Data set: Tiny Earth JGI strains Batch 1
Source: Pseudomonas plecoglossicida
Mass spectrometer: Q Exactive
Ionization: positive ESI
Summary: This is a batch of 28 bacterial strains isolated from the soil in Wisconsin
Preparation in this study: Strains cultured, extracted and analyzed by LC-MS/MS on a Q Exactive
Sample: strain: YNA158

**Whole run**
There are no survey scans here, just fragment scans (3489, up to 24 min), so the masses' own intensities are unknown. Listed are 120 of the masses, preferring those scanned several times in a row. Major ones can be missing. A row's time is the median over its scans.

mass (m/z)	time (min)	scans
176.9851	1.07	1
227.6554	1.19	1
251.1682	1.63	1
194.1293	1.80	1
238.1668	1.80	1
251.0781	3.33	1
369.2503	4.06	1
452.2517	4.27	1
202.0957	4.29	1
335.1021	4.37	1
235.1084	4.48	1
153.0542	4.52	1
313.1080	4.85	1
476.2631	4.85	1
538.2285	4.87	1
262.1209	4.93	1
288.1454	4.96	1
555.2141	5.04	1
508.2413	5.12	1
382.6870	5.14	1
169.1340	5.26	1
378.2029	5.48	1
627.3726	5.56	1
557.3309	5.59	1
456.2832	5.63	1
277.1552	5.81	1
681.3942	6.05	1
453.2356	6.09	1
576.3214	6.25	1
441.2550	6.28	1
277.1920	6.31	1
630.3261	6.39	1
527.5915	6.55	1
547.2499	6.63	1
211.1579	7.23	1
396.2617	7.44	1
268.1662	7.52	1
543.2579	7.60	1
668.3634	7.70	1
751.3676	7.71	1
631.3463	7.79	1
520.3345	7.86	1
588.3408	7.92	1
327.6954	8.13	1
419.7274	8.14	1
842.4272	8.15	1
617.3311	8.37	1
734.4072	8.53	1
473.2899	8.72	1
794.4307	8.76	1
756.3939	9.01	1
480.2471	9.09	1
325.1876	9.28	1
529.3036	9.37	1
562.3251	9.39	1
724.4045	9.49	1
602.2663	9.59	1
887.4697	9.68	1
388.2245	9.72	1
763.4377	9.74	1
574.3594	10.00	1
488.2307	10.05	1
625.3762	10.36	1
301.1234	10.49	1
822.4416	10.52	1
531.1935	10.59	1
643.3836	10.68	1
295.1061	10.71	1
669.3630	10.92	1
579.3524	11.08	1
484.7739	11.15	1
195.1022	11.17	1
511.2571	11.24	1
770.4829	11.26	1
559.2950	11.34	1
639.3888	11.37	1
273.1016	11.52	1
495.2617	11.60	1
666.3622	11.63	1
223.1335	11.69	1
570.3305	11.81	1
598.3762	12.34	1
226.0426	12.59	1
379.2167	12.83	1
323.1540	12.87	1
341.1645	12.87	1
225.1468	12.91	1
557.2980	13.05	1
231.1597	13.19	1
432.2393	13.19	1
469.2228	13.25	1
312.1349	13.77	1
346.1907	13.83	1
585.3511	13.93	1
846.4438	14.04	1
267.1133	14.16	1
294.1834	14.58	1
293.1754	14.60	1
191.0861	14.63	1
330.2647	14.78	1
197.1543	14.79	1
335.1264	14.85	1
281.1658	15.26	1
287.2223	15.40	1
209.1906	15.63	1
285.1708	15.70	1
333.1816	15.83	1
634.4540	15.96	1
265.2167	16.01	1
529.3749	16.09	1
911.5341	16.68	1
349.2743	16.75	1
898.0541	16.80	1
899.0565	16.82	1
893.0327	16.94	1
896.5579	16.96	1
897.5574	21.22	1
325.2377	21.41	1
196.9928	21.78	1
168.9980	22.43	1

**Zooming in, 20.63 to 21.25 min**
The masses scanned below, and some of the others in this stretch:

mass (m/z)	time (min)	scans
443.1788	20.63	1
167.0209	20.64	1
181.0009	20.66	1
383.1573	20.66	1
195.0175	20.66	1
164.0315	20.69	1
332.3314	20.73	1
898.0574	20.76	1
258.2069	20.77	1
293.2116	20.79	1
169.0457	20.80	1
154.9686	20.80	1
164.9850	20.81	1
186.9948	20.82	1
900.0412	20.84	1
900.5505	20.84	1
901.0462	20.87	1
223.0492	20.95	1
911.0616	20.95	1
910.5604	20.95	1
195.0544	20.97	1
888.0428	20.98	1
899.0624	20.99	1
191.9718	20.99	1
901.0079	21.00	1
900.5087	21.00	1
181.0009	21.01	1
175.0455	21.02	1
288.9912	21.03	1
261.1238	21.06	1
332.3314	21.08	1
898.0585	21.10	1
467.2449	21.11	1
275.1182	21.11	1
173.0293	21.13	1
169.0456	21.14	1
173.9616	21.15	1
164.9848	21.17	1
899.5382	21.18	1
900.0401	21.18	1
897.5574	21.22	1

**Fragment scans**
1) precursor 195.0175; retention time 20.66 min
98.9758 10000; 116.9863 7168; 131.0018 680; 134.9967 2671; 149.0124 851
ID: Likely calcium adduct ion: CaC4H11O6+.

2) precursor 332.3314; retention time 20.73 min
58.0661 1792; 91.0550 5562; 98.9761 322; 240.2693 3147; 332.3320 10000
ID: Benzyl-dimethyl-tetradecylammonium, CCCCCCCCCCCCCC[N+](C)(C)Cc1ccccc1 or a close isomer (C23H42N, [M]+). Likely class: Benzene and substituted derivatives.
Peak assignments:
- 58.0661 C3H8N+
- 91.0550 C7H7+
- 240.2693 C16H34N+
- 332.3320 precursor

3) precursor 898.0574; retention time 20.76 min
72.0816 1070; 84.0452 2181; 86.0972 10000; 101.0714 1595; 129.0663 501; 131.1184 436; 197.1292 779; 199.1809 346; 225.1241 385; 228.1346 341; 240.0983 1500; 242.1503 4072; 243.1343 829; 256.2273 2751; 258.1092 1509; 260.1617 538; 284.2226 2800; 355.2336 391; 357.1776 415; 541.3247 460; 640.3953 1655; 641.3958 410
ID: Low-mass fragments fit 129.0663 C5H9N2O2+, 101.0714 C4H9N2O+, 86.0972 C5H12N+, 84.0452 C4H6NO+. Often a marker: 86.0972 (leucine or isoleucine immonium), 84.0452 (glutamate or glutamine fragment); isomers are possible.

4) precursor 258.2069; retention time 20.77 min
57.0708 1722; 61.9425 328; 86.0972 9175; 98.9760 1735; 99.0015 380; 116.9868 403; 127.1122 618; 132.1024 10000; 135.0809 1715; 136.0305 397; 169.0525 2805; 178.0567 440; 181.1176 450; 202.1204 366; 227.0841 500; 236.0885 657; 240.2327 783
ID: Tentatively Leu-C8:0, CCCCCCCC(=O)NC(CC(C)C)C(=O)O or a related isomer (C14H27NO3, [M+H]+). Likely class: Carboxylic acids and derivatives.
Peak assignments:
- 57.0708 C4H9+
- 86.0972 C5H12N+
- 127.1122 C8H15O+
- 132.1024 C6H14NO2+
- 135.0809 C9H11O+

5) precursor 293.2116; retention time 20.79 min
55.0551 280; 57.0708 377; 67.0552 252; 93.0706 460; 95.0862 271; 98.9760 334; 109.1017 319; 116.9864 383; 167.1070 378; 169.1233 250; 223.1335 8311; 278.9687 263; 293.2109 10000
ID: Composition C18H29O3+; not identified further.
Peak assignments:
- 57.0708 C4H9+
- 93.0706 C7H9+
- 167.1070 C10H15O2+
- 223.1335 C13H19O3+
- 293.2109 precursor

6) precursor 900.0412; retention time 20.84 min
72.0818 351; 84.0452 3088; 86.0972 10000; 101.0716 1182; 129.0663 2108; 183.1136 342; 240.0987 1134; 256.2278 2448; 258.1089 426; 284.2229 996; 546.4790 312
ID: Low-mass fragments fit 129.0663 C5H9N2O2+, 101.0716 C4H9N2O+, 86.0972 C5H12N+, 84.0452 C4H6NO+. Often a marker: 86.0972 (leucine or isoleucine immonium), 84.0452 (glutamate or glutamine fragment); isomers are possible.

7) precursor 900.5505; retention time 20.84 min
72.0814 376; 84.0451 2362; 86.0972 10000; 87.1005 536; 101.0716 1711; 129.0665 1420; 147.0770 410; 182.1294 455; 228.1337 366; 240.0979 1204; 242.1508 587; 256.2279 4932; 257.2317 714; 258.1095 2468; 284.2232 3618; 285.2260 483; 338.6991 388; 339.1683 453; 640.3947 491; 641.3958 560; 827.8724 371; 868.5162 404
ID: Low-mass fragments fit 129.0665 C5H9N2O2+, 101.0716 C4H9N2O+, 86.0972 C5H12N+, 84.0451 C4H6NO+. Often a marker: 86.0972 (leucine or isoleucine immonium), 84.0451 (glutamate or glutamine fragment); isomers are possible.

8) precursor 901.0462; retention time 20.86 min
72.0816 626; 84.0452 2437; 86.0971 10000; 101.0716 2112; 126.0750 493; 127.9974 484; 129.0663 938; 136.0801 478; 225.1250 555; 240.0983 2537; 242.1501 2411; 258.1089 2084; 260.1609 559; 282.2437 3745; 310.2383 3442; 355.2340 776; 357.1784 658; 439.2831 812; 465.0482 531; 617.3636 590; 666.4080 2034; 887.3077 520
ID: Low-mass fragments fit 129.0663 C5H9N2O2+, 101.0716 C4H9N2O+, 86.0971 C5H12N+, 84.0452 C4H6NO+. Often a marker: 86.0971 (leucine or isoleucine immonium), 84.0452 (glutamate or glutamine fragment); isomers are possible.

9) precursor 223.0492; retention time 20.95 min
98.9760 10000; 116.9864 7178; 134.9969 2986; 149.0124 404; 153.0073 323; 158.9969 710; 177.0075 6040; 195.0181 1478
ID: Likely calcium adduct ion: CaC6H15O6+.

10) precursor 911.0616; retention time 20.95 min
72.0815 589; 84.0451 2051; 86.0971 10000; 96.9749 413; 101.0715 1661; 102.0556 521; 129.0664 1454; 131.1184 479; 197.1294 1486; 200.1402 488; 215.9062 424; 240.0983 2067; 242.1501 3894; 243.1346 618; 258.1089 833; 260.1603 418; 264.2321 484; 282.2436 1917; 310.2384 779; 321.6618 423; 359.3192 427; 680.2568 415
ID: Low-mass fragments fit 129.0664 C5H9N2O2+, 102.0556 C4H8NO2+, 101.0715 C4H9N2O+, 86.0971 C5H12N+, 84.0451 C4H6NO+, 72.0815 C4H10N+. Often a marker: 86.0971 (leucine or isoleucine immonium), 84.0451 (glutamate or glutamine fragment); isomers are possible.

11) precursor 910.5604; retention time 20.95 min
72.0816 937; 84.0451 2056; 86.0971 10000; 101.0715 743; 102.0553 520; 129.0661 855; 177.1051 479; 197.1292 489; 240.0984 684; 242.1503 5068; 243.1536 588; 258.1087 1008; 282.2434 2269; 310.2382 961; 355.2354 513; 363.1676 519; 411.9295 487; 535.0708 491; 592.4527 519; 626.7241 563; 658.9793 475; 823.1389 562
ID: Low-mass fragments fit 129.0661 C5H9N2O2+, 102.0553 C4H8NO2+, 101.0715 C4H9N2O+, 86.0971 C5H12N+, 84.0451 C4H6NO+. Often a marker: 86.0971 (leucine or isoleucine immonium), 84.0451 (glutamate or glutamine fragment); isomers are possible.

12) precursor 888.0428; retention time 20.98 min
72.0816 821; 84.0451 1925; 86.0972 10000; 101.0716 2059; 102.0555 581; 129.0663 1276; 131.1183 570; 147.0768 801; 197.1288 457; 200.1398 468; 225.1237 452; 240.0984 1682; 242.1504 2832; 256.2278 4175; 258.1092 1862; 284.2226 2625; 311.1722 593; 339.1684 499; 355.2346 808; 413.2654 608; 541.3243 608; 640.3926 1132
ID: Low-mass fragments fit 147.0768 C5H11N2O3+, 131.1183 C6H15N2O+, 129.0663 C5H9N2O2+, 102.0555 C4H8NO2+, 101.0716 C4H9N2O+, 86.0972 C5H12N+, 84.0451 C4H6NO+. Often a marker: 86.0972 (leucine or isoleucine immonium), 84.0451 (glutamate or glutamine fragment); isomers are possible.

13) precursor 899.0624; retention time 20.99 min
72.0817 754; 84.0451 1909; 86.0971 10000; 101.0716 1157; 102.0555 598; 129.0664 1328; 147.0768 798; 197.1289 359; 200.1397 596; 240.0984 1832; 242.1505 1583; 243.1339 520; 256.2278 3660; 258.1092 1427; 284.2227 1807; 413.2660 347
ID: Low-mass fragments fit 147.0768 C5H11N2O3+, 129.0664 C5H9N2O2+, 102.0555 C4H8NO2+, 101.0716 C4H9N2O+, 86.0971 C5H12N+, 84.0451 C4H6NO+. Often a marker: 86.0971 (leucine or isoleucine immonium), 84.0451 (glutamate or glutamine fragment); isomers are possible.

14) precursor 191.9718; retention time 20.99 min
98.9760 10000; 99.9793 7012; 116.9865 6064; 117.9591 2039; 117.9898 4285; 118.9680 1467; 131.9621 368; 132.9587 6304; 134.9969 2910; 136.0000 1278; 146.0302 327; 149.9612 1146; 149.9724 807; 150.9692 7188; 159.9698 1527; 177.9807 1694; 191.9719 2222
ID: Likely inorganic or metal-containing ion.

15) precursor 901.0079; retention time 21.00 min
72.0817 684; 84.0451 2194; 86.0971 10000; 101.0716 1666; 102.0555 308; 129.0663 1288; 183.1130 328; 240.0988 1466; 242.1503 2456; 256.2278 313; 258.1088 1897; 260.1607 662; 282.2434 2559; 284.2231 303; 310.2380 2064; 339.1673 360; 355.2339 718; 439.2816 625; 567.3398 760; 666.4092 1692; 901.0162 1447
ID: Low-mass fragments fit 129.0663 C5H9N2O2+, 101.0716 C4H9N2O+, 86.0971 C5H12N+, 84.0451 C4H6NO+. Often a marker: 86.0971 (leucine or isoleucine immonium), 84.0451 (glutamate or glutamine fragment); isomers are possible.

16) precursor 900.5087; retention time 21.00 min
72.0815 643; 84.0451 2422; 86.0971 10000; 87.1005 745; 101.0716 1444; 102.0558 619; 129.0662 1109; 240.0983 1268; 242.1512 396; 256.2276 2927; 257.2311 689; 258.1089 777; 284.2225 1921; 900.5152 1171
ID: Low-mass fragments fit 129.0662 C5H9N2O2+, 102.0558 C4H8NO2+, 101.0716 C4H9N2O+, 86.0971 C5H12N+, 84.0451 C4H6NO+. Often a marker: 86.0971 (leucine or isoleucine immonium), 84.0451 (glutamate or glutamine fragment); isomers are possible.

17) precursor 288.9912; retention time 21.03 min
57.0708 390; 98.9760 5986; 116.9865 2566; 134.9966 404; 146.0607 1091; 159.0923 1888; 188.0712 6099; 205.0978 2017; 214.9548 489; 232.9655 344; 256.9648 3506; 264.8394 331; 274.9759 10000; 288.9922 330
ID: Likely inorganic or metal-containing ion.

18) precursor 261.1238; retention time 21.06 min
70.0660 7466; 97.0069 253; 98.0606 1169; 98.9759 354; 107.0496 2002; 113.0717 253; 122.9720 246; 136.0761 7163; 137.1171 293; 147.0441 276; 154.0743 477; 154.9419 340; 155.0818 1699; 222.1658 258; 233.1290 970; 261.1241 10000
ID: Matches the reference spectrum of cyclo(tyrosyl-prolyl). Formula C14H16N2O3, ion [M+H]+, structure O=C1C(Cc2ccc(O)cc2)N=C(O)C2CCCN12. (Carboxylic acids and derivatives).
Peak assignments:
- 70.0660 C4H8N+ pyrrolinium (proline/pyrrolidine immonium)
- 98.0606 C5H8NO+
- 107.0496 C7H7O+ hydroxybenzyl
- 113.0717 C5H9N2O+
- 136.0761 C8H10NO+ tyrosine immonium
- 147.0441 C9H7O2+
- 155.0818 C7H11N2O2+ (*C1N=C(O)C2CCCN2C1=O)
- 233.1290 C13H17N2O2+
- 261.1241 precursor

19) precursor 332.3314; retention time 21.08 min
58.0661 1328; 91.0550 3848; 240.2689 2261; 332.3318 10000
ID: Benzyl-dimethyl-tetradecylammonium, CCCCCCCCCCCCCC[N+](C)(C)Cc1ccccc1 or a close isomer (C23H42N, [M]+). Likely class: Benzene and substituted derivatives.
Peak assignments:
- 58.0661 C3H8N+
- 91.0550 C7H7+
- 240.2689 C16H34N+
- 332.3318 precursor

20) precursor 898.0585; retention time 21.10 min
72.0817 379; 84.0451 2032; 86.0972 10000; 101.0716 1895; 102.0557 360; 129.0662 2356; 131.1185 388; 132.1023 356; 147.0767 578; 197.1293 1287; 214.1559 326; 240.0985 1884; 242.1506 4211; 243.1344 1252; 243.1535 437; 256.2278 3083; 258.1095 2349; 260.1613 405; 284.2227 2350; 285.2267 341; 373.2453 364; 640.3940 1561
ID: Low-mass fragments fit 147.0767 C5H11N2O3+, 129.0662 C5H9N2O2+, 101.0716 C4H9N2O+, 86.0972 C5H12N+, 84.0451 C4H6NO+. Often a marker: 86.0972 (leucine or isoleucine immonium), 84.0451 (glutamate or glutamine fragment); isomers are possible.

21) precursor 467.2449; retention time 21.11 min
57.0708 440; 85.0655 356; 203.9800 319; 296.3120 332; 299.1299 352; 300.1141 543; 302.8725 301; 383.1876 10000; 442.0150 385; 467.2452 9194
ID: Ion formula probably C29H31N4O2+.
Structure candidates for C29H30N4O2 [M+H]+, most likely first:
- c1cncc(Cc2nc(-c3cccc(OCC4CCCO4)c3)n(-c3cccc4c3CCCC4)n2)c1 (0.24)
- CCCc1c(Cc2cccc(-c3ccccc3)c2C#N)c(=O)n(C2CCOCC2)c2cc(C)nn12 (0.07)
- N#Cc1ccc2c(c1)c(-c1ccc3cc(OCCN4CCCC4)ccc3c1)nn2C1CCCCO1 (0.05)
- Cc1ccccc1-c1cccc(CCNC(=O)c2ccc3cnc(NC4CCOCC4)cc3n2)c1 (0.03)
- CC(=O)N1CCc2c(c(-c3cccc4cc(-c5ccc(C)cc5)ncc34)nn2C2CCOCC2)C1 (0.03)
- none of these (0.58)
Peak assignments:
- 57.0708 C4H9+
- 300.1141 C19H14N3O+
- 383.1876 C24H23N4O+
- 467.2452 precursor

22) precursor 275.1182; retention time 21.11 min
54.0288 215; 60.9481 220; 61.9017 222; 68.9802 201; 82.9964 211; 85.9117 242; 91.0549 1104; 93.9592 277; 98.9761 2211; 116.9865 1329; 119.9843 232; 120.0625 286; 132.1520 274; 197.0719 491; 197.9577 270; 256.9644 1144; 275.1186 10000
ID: Precursor loses C6H6 to 197.0719. Low-mass fragments fit 91.0549 C7H7+. Often a marker: 91.0549 (benzyl or tropylium); isomers are possible.

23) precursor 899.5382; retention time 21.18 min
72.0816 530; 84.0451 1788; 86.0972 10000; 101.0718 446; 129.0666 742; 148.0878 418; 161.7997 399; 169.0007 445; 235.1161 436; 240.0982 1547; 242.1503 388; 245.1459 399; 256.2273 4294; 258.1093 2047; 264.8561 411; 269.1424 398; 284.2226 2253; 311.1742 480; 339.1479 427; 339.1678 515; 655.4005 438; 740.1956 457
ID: Low-mass fragments fit 129.0666 C5H9N2O2+, 86.0972 C5H12N+, 84.0451 C4H6NO+. Often a marker: 86.0972 (leucine or isoleucine immonium), 84.0451 (glutamate or glutamine fragment); isomers are possible.

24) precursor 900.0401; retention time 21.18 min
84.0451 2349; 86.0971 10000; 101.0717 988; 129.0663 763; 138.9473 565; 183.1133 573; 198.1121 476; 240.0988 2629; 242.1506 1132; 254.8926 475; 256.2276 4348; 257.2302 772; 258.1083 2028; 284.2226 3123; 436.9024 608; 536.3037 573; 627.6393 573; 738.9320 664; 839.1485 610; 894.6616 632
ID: Low-mass fragments fit 129.0663 C5H9N2O2+, 101.0717 C4H9N2O+, 86.0971 C5H12N+, 84.0451 C4H6NO+. Often a marker: 86.0971 (leucine or isoleucine immonium), 84.0451 (glutamate or glutamine fragment); isomers are possible.

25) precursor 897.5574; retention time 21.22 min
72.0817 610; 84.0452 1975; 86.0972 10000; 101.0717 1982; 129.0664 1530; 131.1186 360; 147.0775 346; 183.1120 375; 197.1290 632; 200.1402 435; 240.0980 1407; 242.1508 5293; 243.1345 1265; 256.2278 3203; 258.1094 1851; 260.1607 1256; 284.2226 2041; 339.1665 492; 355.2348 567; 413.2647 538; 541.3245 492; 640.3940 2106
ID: Low-mass fragments fit 129.0664 C5H9N2O2+, 101.0717 C4H9N2O+, 86.0972 C5H12N+, 84.0452 C4H6NO+. Often a marker: 86.0972 (leucine or isoleucine immonium), 84.0452 (glutamate or glutamine fragment); isomers are possible.

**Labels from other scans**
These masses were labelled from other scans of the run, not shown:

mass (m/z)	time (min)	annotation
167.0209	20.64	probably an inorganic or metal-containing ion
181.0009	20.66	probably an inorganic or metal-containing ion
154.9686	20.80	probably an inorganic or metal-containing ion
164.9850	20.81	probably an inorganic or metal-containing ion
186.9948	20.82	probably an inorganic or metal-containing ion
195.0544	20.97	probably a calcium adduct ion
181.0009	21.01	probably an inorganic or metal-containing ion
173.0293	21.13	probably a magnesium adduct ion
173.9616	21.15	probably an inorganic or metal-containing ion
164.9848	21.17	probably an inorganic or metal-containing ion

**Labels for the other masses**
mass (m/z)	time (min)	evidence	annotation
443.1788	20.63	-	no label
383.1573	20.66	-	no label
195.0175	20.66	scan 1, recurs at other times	probably a calcium adduct ion (perhaps background, or a peak's tail)
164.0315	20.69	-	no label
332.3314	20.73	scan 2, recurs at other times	Benzyl-dimethyl-tetradecylammonium or an isomer, C23H42N [M]+, usually a lab contaminant (perhaps background, or a peak's tail)
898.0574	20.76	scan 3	no label
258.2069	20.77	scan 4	tentatively Leu-C8:0 or an isomer, C14H27NO3 [M+H]+
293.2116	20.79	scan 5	C18H29O3+
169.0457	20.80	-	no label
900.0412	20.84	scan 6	no label
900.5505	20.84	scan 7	no label
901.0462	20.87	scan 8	no label
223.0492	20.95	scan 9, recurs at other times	probably a calcium adduct ion (perhaps background, or a peak's tail)
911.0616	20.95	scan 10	no label
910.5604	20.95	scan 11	no label
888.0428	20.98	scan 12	no label
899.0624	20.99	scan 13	no label
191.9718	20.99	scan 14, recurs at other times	probably an inorganic or metal-containing ion (perhaps background, or a peak's tail)
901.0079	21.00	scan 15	no label
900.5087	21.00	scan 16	no label
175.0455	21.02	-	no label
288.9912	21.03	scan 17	probably an inorganic or metal-containing ion
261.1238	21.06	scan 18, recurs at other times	putatively cyclo(tyrosyl-prolyl), C14H16N2O3 [M+H]+ (perhaps background, or a peak's tail)
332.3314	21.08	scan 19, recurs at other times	Benzyl-dimethyl-tetradecylammonium or an isomer, C23H42N [M]+, usually a lab contaminant (perhaps background, or a peak's tail)
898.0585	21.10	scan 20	no label
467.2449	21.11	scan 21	tentatively C29H31N4O2+
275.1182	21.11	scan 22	no label
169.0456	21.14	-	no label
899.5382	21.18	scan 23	no label
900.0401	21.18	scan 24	no label
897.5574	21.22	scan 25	no label